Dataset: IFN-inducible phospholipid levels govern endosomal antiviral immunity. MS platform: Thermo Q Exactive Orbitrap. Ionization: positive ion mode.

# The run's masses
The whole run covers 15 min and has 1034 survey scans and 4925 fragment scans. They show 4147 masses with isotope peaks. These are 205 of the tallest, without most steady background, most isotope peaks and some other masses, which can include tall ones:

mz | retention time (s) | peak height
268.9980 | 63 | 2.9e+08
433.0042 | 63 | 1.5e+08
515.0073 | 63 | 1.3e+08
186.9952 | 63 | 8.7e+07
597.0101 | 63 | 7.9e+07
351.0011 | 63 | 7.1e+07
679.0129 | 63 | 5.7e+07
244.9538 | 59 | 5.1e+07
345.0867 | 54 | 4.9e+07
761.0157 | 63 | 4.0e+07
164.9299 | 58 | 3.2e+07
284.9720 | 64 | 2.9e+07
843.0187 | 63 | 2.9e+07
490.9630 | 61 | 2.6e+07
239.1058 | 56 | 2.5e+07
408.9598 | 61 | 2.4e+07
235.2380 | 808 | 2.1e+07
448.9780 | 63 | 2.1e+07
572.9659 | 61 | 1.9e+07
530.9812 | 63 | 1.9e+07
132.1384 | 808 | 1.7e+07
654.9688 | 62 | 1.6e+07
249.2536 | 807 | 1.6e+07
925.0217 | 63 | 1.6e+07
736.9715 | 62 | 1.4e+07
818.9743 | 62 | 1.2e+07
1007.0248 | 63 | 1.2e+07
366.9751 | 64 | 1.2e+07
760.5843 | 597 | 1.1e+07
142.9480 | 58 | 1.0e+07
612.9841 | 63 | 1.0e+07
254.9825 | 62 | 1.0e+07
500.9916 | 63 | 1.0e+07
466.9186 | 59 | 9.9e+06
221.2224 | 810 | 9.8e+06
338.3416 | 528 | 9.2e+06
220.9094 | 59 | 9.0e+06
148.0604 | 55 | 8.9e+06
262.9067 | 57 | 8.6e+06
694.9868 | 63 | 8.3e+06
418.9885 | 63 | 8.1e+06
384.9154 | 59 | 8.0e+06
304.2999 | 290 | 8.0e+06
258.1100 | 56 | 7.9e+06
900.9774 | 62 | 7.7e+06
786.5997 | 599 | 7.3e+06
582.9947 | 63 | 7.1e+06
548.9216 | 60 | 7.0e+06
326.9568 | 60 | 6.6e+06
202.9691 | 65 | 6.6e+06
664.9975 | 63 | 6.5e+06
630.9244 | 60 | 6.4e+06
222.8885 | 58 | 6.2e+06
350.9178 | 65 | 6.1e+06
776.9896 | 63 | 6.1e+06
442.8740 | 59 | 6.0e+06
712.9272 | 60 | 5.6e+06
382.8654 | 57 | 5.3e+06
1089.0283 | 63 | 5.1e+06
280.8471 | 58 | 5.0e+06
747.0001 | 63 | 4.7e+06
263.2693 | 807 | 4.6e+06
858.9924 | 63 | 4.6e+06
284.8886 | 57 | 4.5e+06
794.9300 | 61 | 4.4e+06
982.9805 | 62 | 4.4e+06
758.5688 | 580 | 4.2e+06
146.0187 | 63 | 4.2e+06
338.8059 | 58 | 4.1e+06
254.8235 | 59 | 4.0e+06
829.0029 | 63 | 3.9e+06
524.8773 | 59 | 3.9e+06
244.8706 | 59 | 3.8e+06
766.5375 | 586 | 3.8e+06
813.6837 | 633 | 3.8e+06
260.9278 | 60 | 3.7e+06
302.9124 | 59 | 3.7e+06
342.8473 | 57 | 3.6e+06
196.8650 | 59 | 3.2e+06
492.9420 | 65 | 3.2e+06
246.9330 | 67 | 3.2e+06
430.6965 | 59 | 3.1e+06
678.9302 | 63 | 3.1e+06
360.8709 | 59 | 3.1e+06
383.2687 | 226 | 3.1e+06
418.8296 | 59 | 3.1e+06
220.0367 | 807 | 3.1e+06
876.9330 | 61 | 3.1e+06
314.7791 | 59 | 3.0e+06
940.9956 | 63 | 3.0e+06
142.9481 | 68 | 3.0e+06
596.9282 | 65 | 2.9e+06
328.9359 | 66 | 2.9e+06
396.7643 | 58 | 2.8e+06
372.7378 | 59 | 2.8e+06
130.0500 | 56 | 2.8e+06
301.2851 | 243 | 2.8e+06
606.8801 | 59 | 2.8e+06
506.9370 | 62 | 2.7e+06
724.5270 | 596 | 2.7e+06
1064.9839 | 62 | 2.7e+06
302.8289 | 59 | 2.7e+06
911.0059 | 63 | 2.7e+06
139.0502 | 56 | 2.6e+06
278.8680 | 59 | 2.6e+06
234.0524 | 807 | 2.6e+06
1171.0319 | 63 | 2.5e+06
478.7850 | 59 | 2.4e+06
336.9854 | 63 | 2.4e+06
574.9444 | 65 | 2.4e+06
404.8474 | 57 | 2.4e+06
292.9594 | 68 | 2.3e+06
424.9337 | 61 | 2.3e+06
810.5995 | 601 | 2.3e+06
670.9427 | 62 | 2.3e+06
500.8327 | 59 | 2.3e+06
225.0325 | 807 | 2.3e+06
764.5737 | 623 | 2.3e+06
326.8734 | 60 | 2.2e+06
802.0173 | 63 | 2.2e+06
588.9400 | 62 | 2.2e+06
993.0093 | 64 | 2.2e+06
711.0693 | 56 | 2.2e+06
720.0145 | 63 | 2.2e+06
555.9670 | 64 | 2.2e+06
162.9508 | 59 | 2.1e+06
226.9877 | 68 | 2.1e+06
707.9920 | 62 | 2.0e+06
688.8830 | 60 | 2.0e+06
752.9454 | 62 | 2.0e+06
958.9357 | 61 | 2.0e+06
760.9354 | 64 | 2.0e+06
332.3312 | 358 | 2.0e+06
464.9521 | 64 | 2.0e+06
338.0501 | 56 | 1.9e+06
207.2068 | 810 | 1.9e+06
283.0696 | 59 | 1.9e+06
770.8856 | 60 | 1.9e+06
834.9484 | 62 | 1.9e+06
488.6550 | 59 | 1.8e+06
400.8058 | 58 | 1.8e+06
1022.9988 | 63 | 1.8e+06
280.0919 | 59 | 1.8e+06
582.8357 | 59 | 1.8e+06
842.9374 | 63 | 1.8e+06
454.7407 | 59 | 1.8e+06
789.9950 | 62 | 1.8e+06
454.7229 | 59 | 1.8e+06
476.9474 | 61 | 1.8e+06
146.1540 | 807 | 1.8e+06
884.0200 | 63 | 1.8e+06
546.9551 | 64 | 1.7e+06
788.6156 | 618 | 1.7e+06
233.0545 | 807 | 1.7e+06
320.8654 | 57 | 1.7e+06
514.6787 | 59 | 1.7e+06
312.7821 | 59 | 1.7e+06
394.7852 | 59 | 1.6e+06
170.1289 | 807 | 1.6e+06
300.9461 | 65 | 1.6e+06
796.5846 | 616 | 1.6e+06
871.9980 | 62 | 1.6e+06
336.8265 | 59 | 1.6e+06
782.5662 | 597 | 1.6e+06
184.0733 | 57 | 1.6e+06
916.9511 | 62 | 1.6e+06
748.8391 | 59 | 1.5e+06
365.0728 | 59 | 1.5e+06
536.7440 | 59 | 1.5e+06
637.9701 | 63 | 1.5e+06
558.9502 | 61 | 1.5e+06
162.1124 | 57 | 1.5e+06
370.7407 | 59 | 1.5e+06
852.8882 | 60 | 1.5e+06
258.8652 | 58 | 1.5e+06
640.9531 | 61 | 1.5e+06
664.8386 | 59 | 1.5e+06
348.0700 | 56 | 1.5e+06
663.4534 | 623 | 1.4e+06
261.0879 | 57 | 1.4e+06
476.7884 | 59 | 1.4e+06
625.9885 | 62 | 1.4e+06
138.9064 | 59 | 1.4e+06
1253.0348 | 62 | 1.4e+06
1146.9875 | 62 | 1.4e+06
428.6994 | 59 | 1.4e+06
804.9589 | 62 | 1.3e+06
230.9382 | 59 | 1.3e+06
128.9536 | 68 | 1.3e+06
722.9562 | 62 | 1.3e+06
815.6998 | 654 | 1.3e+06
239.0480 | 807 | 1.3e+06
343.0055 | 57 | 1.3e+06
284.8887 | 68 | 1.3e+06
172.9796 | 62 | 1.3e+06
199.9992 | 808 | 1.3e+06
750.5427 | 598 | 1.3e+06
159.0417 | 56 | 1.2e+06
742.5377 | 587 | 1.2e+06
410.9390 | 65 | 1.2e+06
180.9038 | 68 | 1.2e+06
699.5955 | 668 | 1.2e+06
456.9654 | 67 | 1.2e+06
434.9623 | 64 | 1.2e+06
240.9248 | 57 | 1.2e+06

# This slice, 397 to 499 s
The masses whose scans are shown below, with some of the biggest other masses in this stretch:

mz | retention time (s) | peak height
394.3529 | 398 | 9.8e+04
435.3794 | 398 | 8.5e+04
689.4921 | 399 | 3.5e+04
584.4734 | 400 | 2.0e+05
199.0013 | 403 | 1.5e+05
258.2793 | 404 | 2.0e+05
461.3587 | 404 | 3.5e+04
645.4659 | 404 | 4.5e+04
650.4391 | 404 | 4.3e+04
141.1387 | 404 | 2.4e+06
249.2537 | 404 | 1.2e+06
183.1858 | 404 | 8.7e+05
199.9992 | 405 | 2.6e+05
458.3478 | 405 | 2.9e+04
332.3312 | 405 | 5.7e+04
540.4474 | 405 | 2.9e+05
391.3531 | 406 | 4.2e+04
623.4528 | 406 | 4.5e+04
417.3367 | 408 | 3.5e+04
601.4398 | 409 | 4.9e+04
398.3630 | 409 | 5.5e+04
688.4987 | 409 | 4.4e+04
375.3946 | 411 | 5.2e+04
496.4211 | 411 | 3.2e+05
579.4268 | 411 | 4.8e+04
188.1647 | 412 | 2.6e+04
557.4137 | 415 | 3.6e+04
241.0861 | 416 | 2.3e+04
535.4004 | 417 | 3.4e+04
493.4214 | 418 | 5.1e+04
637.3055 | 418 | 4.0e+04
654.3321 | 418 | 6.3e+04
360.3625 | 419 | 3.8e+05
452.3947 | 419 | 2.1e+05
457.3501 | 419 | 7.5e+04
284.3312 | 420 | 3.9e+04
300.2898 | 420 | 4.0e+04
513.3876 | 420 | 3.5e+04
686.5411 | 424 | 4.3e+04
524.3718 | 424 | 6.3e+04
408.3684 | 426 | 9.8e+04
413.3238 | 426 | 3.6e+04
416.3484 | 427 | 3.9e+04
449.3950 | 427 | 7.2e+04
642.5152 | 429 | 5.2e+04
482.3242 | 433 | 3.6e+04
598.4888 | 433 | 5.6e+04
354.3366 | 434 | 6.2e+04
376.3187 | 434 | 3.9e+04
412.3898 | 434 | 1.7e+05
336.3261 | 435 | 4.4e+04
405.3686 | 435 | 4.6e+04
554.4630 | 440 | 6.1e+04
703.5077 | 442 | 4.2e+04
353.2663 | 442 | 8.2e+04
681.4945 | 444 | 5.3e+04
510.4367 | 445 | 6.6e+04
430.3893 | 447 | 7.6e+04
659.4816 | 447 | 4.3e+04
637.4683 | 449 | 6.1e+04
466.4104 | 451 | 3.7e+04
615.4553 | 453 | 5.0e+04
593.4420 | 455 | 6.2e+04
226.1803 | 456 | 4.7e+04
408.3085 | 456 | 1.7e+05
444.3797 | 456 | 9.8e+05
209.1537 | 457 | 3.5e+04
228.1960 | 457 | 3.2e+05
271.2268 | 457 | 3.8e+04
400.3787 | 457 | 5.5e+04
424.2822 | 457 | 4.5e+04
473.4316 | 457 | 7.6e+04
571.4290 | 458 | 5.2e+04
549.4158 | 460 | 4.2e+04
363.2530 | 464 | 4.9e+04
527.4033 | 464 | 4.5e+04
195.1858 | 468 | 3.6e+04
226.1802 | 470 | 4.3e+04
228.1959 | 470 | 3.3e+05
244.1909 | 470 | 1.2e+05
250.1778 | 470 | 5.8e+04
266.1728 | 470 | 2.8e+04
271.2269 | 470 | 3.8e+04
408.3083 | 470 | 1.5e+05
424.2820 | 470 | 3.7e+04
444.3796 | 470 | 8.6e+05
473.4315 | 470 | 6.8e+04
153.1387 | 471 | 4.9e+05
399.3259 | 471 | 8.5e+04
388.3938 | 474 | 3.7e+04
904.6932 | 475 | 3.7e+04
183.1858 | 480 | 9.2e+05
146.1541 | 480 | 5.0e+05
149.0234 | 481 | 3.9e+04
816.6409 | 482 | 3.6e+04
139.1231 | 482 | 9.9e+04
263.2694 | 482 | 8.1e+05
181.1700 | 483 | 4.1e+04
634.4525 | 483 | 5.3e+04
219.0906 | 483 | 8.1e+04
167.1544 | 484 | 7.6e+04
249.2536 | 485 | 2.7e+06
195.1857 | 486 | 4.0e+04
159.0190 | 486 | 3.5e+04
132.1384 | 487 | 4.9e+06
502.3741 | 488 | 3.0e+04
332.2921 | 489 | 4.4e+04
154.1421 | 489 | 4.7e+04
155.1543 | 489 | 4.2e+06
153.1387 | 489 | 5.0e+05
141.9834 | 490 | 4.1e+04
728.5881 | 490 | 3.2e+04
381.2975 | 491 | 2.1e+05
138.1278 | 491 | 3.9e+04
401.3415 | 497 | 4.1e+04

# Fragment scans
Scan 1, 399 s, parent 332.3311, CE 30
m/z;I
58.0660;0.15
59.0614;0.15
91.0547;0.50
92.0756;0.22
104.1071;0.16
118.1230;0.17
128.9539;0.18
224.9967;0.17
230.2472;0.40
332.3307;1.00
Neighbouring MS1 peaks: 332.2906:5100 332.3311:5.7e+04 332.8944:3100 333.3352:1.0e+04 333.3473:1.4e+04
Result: Best ion formula, uncertain: C23H42N+. Some main peaks are unassigned, so the spectrum may be mixed.

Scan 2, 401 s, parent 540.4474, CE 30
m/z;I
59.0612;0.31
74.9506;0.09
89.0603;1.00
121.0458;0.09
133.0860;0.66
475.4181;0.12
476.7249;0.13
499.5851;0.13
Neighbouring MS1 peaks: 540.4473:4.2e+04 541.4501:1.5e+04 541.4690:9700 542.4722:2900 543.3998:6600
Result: Likely formula C28H58O8 ([M+NH4]+, ion C28H62NO8+). Estimated probability 0.71.
Chance of each structure for C28H58O8 [M+NH4]+: CCCCCCCCCCCCCCOCCOCCOCCOCCOCCOCCOCCO (33%); other (67%)

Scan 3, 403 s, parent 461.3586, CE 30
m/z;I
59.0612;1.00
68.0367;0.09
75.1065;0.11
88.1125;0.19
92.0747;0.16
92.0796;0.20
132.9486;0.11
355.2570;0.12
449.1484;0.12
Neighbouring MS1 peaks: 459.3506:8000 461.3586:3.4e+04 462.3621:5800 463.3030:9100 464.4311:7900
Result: Ion formula C24H49N2O6+; adduct and structure open. Another ion of the same compound would help confirm this. Estimated probability 0.96.

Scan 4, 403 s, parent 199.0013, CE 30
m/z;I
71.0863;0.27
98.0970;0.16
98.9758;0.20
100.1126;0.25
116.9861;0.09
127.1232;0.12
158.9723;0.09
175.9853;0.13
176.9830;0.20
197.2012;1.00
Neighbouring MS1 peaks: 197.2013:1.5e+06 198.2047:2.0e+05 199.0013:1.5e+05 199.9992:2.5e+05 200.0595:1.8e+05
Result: Unknown. The spectrum may be mixed.

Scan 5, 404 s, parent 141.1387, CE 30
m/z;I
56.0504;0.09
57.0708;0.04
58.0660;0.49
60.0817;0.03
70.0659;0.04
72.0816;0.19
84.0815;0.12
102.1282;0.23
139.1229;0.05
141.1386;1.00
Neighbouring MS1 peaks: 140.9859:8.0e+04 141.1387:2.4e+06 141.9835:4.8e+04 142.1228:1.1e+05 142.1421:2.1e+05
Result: Likely formula C8H16N2 ([M+H]+, ion C8H17N2+). Estimated probability 0.72.

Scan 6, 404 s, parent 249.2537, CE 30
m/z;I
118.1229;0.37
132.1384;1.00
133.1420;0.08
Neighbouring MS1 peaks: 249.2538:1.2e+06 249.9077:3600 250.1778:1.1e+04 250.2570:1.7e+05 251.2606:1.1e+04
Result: Small ions: 132.1384 C7H18NO+, 118.1229 C6H16NO+.

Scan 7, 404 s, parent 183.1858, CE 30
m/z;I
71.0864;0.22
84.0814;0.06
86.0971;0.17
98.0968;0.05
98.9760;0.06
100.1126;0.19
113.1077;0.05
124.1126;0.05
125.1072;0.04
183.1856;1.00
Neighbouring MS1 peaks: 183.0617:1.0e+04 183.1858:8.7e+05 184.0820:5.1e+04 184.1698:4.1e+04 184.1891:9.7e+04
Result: Precursor loses C3H9N to 124.1126. Likely formula C11H22N2 ([M+H]+, ion C11H23N2+). Estimated probability 0.82.

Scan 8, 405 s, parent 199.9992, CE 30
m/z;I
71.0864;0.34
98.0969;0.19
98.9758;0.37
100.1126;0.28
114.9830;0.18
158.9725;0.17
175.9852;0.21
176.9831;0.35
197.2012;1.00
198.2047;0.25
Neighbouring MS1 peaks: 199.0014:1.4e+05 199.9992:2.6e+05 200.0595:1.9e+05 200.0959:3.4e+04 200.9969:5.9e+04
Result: Unknown. The spectrum may be mixed.

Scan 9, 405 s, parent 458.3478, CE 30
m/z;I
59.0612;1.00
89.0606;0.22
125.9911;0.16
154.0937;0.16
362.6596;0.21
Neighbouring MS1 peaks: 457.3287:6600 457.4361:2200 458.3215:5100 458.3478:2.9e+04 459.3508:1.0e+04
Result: Best ion formula, uncertain: C25H48NO6+. A better scan would help confirm this. Some main peaks are unassigned, so the spectrum may be mixed.

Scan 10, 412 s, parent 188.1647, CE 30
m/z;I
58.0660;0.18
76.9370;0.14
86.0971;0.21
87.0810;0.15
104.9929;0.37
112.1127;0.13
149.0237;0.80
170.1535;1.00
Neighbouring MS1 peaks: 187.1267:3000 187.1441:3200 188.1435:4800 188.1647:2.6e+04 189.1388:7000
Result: Ion formula C10H22NO2+; adduct and structure open.

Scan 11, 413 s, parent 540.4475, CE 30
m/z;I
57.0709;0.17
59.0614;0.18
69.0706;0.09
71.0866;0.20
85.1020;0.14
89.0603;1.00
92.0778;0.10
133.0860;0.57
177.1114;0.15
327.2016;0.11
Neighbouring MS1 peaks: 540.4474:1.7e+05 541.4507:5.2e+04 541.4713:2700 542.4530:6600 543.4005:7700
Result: Likely formula C28H58O8 ([M+NH4]+, ion C28H62NO8+). Estimated probability 0.94.
Chance of each structure for C28H58O8 [M+NH4]+: CCCCCCCCCCCCCCOCCOCCOCCOCCOCCOCCOCCO (53%); other (47%)

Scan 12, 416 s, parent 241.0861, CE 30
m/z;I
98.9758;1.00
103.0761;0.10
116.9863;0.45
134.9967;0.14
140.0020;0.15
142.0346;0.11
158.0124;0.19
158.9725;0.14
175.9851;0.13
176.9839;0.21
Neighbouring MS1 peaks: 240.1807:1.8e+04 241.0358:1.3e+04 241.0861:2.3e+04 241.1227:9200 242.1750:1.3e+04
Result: Small ions: 103.0761 C5H11O2+. The spectrum may be mixed.

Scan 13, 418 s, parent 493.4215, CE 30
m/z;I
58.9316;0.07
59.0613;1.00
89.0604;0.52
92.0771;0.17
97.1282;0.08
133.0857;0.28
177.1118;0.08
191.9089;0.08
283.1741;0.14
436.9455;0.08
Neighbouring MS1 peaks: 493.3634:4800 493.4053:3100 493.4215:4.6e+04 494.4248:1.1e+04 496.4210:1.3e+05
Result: Ion formula C26H57N2O6+; adduct and structure open. Another ion of the same compound would help confirm this. Estimated probability 0.90.

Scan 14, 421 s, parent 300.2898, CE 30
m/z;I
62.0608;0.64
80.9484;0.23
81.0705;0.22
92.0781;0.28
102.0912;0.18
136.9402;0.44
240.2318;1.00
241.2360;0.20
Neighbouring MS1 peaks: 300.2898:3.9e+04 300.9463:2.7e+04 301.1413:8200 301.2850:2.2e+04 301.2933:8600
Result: [M+H]+ of NAE 16:0, C18H37NO2 (rule-based lipid annotation).

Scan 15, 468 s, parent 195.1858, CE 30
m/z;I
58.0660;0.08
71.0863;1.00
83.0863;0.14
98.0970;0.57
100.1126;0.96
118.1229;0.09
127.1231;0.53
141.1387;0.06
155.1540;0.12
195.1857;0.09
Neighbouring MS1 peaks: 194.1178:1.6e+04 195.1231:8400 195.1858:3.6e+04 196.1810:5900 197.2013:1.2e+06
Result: Ion formula C12H23N2+; adduct and structure open. Estimated probability 0.96.

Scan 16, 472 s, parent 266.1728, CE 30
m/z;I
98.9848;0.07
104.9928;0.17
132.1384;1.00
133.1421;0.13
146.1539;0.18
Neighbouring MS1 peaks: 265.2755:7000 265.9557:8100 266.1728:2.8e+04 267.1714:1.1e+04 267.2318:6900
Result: Ion formula C13H25NNaO3+; adduct and structure open. Another ion of the same compound would help confirm this. Estimated probability 0.98.

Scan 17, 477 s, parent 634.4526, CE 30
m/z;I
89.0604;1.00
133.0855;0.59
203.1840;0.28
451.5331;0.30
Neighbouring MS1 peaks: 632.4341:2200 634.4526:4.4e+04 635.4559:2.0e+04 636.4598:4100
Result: C33H60O10, seen as [M+NH4]+; assigned to Nonoxynol-9, CCCCCCCCCc1ccc(OCCOCCOCCOCCOCCOCCOCCOCCOCCO)cc1. Estimated probability 0.90.
Chance of each structure for C33H60O10 [M+NH4]+: Nonoxynol-9, CCCCCCCCCc1ccc(OCCOCCOCCOCCOCCOCCOCCOCCOCCO)cc1 (90%); other (10%)

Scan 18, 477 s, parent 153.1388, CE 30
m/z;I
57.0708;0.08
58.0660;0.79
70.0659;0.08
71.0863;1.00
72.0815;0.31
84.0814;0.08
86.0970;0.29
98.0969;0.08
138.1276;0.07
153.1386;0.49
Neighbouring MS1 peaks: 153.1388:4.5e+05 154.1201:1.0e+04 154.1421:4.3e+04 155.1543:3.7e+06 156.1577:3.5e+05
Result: Ion formula C9H17N2+; adduct and structure open. Estimated probability 0.99.

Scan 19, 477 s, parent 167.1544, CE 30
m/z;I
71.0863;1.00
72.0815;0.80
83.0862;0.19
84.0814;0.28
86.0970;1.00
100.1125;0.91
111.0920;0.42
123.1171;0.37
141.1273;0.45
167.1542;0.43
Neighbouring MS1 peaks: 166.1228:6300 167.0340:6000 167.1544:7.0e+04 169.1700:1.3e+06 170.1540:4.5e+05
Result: Ion formula C10H19N2+; adduct and structure open. Estimated probability 0.93.

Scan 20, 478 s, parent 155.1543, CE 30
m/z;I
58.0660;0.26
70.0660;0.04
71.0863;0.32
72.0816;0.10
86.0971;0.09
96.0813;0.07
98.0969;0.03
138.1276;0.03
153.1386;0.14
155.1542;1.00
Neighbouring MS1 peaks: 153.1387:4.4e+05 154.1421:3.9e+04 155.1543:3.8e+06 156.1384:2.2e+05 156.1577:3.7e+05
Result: Ion formula C9H19N2+; adduct and structure open. Estimated probability 0.98.

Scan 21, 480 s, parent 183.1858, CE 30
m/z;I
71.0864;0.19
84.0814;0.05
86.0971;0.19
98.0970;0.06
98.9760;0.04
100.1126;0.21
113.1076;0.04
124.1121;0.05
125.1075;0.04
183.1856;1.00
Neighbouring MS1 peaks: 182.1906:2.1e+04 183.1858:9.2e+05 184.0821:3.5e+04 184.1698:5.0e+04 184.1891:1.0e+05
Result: Ion formula C11H23N2+; adduct and structure open. Estimated probability 0.99.

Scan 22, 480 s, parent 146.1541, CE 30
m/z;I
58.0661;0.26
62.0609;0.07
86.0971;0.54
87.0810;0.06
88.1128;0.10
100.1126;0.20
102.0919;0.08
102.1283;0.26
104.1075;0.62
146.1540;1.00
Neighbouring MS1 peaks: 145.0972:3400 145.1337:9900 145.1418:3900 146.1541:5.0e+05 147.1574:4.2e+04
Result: Ion formula C8H20NO+; adduct and structure open. Estimated probability 0.93.

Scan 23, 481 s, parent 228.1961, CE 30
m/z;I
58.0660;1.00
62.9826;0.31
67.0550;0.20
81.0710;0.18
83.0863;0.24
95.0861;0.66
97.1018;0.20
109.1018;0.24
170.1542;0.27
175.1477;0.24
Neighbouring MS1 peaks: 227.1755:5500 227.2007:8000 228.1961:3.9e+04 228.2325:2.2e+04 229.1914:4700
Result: Ion formula C13H26NO2+; adduct and structure open. Estimated probability 0.99.

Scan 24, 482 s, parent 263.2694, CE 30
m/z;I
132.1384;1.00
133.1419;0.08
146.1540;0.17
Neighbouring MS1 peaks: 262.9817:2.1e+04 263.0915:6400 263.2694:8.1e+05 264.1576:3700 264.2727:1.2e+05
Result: Ion formula C14H35N2O2+; adduct and structure open. Estimated probability 0.92. Class: Organonitrogen compounds. Another ion of the same compound would help confirm this.

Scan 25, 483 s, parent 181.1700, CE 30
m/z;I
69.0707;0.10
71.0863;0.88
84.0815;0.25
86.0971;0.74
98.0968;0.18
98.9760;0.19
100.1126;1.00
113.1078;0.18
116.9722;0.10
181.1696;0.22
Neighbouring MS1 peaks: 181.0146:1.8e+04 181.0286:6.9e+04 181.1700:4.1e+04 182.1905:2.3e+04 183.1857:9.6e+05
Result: Ion formula C11H21N2+; adduct and structure open. Estimated probability 0.93.

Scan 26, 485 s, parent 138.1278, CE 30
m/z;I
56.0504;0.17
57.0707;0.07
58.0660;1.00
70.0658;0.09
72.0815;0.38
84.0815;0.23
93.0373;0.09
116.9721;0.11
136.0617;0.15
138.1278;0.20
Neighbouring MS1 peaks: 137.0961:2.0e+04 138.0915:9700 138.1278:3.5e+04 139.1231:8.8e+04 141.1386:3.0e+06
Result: Ion formula C9H16N+; adduct and structure open. Estimated probability 0.99.

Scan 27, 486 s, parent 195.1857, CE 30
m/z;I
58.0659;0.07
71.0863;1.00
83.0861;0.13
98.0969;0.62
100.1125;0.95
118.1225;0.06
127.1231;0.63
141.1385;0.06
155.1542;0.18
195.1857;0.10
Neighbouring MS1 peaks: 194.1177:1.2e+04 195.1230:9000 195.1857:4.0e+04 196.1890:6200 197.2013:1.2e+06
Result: Ion formula C12H23N2+; adduct and structure open. Estimated probability 0.96.

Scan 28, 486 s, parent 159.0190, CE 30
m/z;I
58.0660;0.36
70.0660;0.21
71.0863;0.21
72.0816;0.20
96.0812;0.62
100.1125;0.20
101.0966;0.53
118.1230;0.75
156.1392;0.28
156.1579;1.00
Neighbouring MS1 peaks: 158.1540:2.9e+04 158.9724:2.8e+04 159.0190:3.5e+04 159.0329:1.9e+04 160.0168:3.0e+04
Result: Unassigned. The spectrum may be mixed.

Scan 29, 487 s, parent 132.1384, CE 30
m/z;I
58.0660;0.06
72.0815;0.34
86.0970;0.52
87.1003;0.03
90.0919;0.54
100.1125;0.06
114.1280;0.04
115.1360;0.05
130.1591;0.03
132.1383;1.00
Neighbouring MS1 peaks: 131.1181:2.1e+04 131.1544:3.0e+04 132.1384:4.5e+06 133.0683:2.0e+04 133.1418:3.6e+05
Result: Ion formula C7H18NO+; adduct and structure open. Estimated probability 1.00. Class: Organonitrogen compounds.

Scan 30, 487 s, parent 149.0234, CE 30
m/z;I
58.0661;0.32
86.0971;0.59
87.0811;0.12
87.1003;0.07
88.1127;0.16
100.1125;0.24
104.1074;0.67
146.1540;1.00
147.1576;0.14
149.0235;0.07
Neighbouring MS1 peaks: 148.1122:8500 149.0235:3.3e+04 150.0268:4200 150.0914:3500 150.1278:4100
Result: Unknown.

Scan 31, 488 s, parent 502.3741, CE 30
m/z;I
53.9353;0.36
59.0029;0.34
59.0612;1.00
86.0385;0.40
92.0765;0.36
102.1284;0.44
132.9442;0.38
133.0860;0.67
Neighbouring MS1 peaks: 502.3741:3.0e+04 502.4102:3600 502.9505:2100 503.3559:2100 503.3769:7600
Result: Best ion formula, uncertain: C27H52NO7+. A better scan would help confirm this. Some main peaks are unassigned, so the spectrum may be mixed.

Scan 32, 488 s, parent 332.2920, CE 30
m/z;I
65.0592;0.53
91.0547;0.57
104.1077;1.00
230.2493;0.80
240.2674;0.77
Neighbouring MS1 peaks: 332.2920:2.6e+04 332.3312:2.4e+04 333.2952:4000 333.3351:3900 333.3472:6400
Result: A weak lead: FA 20:1 amide, C20H39NO, [M+Na]+. Another ion of the same compound would help confirm this. Estimated probability 0.68. The spectrum may be mixed.

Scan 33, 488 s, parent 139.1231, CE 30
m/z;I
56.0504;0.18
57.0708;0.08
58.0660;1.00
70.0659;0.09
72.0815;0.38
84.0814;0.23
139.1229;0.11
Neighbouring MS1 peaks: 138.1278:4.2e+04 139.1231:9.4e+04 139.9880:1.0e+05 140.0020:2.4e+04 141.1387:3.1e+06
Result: Ion formula C8H15N2+; adduct and structure open. Estimated probability 1.00.

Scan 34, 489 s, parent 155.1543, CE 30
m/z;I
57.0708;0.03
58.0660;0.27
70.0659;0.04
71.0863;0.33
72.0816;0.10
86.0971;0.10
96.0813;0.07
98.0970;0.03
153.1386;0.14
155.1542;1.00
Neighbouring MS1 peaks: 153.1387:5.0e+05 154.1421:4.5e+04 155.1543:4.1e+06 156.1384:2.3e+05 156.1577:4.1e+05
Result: Ion formula C9H19N2+; adduct and structure open. Estimated probability 0.98.

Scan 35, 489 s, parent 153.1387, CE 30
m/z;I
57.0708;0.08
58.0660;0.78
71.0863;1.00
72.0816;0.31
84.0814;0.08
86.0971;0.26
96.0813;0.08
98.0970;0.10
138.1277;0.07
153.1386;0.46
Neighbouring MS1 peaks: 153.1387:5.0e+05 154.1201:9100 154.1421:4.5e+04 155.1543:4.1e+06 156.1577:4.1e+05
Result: Ion formula C9H17N2+; adduct and structure open. Estimated probability 0.99.

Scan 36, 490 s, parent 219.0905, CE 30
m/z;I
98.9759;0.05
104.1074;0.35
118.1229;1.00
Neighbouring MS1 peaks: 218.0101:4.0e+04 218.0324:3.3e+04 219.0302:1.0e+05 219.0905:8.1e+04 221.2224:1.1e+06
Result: Small ions: 118.1229 C6H16NO+, 104.1074 C5H14NO+. Possible markers: 104.1074 (choline). The spectrum may be mixed.

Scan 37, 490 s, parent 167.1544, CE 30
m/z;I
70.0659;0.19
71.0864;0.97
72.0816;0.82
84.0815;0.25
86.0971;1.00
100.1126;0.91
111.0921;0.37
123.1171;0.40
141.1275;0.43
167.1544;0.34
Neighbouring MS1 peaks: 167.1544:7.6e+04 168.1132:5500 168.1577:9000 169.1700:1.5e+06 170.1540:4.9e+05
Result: Ion formula C10H19N2+; adduct and structure open. Estimated probability 0.93.

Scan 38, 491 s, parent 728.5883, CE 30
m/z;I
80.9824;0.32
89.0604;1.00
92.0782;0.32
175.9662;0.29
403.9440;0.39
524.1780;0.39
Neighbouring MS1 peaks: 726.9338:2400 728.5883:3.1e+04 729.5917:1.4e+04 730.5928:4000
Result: Best ion formula, uncertain: C38H82NO11+. A better scan would help confirm this. Some main peaks are unassigned, so the spectrum may be mixed.

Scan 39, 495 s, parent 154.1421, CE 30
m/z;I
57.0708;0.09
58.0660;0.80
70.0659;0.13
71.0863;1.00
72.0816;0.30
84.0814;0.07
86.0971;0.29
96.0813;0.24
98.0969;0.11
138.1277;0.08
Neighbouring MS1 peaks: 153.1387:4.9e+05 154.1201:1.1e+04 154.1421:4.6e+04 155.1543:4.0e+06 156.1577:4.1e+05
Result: Ion formula C9H17N2+; adduct and structure open. The selected precursor is its M+1 isotope peak. Estimated probability 0.97.

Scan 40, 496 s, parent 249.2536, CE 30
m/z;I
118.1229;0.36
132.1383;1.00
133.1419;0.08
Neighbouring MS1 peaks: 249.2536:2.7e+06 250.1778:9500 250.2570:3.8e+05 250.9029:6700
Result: Small ions: 132.1383 C7H18NO+, 118.1229 C6H16NO+.

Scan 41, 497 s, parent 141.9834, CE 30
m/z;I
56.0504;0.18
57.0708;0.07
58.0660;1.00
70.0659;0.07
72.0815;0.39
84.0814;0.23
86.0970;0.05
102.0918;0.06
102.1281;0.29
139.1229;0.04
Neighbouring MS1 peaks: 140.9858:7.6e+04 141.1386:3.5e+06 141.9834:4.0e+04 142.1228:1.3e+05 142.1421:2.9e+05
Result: Unknown. The spectrum may be mixed.

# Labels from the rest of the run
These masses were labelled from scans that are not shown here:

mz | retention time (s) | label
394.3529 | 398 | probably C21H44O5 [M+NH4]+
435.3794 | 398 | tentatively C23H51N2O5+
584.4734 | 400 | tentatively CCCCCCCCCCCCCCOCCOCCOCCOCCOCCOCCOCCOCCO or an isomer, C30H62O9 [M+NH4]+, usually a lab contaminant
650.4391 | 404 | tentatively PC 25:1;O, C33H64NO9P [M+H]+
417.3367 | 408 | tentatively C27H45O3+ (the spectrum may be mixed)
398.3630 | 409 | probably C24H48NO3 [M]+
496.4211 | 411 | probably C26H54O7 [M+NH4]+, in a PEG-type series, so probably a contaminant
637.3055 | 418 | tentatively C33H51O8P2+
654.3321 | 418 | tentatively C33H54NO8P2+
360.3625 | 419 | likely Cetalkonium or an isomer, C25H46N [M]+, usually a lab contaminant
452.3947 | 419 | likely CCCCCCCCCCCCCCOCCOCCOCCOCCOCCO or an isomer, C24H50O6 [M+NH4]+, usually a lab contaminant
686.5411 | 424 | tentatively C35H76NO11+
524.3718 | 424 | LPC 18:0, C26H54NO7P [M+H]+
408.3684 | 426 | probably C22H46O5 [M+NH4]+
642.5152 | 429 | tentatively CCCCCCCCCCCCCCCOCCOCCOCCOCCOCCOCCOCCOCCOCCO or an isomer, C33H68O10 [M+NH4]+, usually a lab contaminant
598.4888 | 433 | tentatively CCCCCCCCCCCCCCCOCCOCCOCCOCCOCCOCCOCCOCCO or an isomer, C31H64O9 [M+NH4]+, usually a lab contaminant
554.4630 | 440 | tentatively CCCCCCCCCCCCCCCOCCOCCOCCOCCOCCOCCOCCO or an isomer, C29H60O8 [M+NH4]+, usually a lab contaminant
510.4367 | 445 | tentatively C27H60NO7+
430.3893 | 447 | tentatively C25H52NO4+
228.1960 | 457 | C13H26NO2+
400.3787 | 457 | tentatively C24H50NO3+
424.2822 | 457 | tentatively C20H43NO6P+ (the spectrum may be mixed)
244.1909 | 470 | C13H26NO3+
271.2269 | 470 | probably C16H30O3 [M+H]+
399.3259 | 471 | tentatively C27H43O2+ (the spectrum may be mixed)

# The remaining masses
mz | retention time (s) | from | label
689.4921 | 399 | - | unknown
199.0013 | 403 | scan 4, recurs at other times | unknown (perhaps background, or a peak's tail)
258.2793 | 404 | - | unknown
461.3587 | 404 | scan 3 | probably C24H49N2O6+
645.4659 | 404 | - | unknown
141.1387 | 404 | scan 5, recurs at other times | probably C8H16N2 [M+H]+ (perhaps background, or a peak's tail)
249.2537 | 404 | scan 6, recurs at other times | unknown (perhaps background, or a peak's tail)
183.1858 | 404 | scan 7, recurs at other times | probably C11H22N2 [M+H]+ (perhaps background, or a peak's tail)
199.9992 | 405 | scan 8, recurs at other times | unknown (perhaps background, or a peak's tail)
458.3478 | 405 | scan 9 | tentatively C25H48NO6+ (the spectrum may be mixed)
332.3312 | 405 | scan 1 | tentatively C23H42N+ (the spectrum may be mixed)
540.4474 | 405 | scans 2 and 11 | probably C28H58O8 [M+NH4]+, in a PEG-type series, so probably a contaminant
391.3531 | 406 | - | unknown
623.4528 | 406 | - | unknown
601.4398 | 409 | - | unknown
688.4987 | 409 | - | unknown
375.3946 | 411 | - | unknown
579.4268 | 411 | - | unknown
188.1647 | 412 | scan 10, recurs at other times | probably C10H22NO2+ (perhaps background, or a peak's tail)
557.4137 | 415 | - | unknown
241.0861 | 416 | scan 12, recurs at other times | unknown (perhaps background, or a peak's tail)
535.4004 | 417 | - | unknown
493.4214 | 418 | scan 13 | probably C26H57N2O6+
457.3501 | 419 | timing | probably [M+Na]+ of the molecule that gives 452.3947 (likely CCCCCCCCCCCCCCOCCOCCOCCOCCOCCO or an isomer), usually a lab contaminant
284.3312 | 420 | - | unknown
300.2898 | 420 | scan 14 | NAE 16:0, C18H37NO2 [M+H]+
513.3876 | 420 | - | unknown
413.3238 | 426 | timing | probably [M+Na]+ of the molecule that gives 408.3684 (C22H46O5)
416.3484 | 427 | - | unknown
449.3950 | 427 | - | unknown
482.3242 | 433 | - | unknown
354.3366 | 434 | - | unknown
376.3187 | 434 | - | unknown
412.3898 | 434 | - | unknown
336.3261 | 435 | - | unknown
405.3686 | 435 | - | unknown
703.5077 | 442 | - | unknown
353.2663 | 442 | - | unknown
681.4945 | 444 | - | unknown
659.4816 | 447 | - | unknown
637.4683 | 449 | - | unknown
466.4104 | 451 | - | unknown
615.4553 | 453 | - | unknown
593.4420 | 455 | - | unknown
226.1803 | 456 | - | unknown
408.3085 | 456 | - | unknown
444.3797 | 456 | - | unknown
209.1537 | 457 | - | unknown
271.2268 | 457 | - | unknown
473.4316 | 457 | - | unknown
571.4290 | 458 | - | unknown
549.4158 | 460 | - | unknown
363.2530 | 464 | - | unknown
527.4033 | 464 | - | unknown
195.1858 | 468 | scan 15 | C12H23N2+
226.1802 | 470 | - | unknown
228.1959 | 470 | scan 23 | C13H26NO2+
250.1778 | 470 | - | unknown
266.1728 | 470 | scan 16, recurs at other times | probably C13H25NNaO3+ (perhaps background, or a peak's tail)
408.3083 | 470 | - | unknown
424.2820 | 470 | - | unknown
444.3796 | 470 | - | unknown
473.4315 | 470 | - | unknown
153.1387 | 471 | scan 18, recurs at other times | C9H17N2+ (perhaps background, or a peak's tail)
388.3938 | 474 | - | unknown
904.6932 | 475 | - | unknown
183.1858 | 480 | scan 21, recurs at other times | C11H23N2+ (perhaps background, or a peak's tail)
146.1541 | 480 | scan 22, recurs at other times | C8H20NO+ (perhaps background, or a peak's tail)
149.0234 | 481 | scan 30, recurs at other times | unknown (perhaps background, or a peak's tail)
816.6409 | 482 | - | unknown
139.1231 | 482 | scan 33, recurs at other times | C8H15N2+ (perhaps background, or a peak's tail)
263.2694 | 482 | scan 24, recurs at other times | probably C14H35N2O2+ (perhaps background, or a peak's tail)
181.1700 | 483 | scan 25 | C11H21N2+
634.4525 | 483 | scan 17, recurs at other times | Nonoxynol-9, C33H60O10 [M+NH4]+, usually a lab contaminant (perhaps background, or a peak's tail)
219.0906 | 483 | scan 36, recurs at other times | unknown (perhaps background, or a peak's tail)
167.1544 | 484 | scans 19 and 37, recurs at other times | C10H19N2+ (perhaps background, or a peak's tail)
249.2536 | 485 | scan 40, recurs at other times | unknown (perhaps background, or a peak's tail)
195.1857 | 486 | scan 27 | C12H23N2+
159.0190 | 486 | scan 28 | unknown
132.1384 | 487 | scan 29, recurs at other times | C7H18NO+ (perhaps background, or a peak's tail)
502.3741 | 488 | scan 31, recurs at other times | tentatively C27H52NO7+ (the spectrum may be mixed) (perhaps background, or a peak's tail)
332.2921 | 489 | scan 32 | tentatively FA 20:1 amide, C20H39NO [M+Na]+ (the spectrum may be mixed)
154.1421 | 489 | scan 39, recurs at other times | perhaps an isotope peak of C9H17N2+ (perhaps background, or a peak's tail)
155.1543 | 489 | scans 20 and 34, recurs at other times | C9H19N2+ (perhaps background, or a peak's tail)
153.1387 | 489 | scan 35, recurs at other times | C9H17N2+ (perhaps background, or a peak's tail)
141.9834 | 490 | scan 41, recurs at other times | unknown (perhaps background, or a peak's tail)
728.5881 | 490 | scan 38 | tentatively C38H82NO11+ (the spectrum may be mixed)
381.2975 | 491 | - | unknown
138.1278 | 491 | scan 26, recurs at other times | C9H16N+ (perhaps background, or a peak's tail)
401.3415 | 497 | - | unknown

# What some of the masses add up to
- At 419 s, 2 masses probably come from one molecule, likely CCCCCCCCCCCCCCOCCOCCOCCOCCOCCO or an isomer (C24H50O6), usually a lab contaminant: 452.3947 [M+NH4]+ and 457.3501 [M+Na]+.
- At 426 s, 2 masses probably come from one molecule, C22H46O5: 408.3684 [M+NH4]+ and 413.3238 [M+Na]+.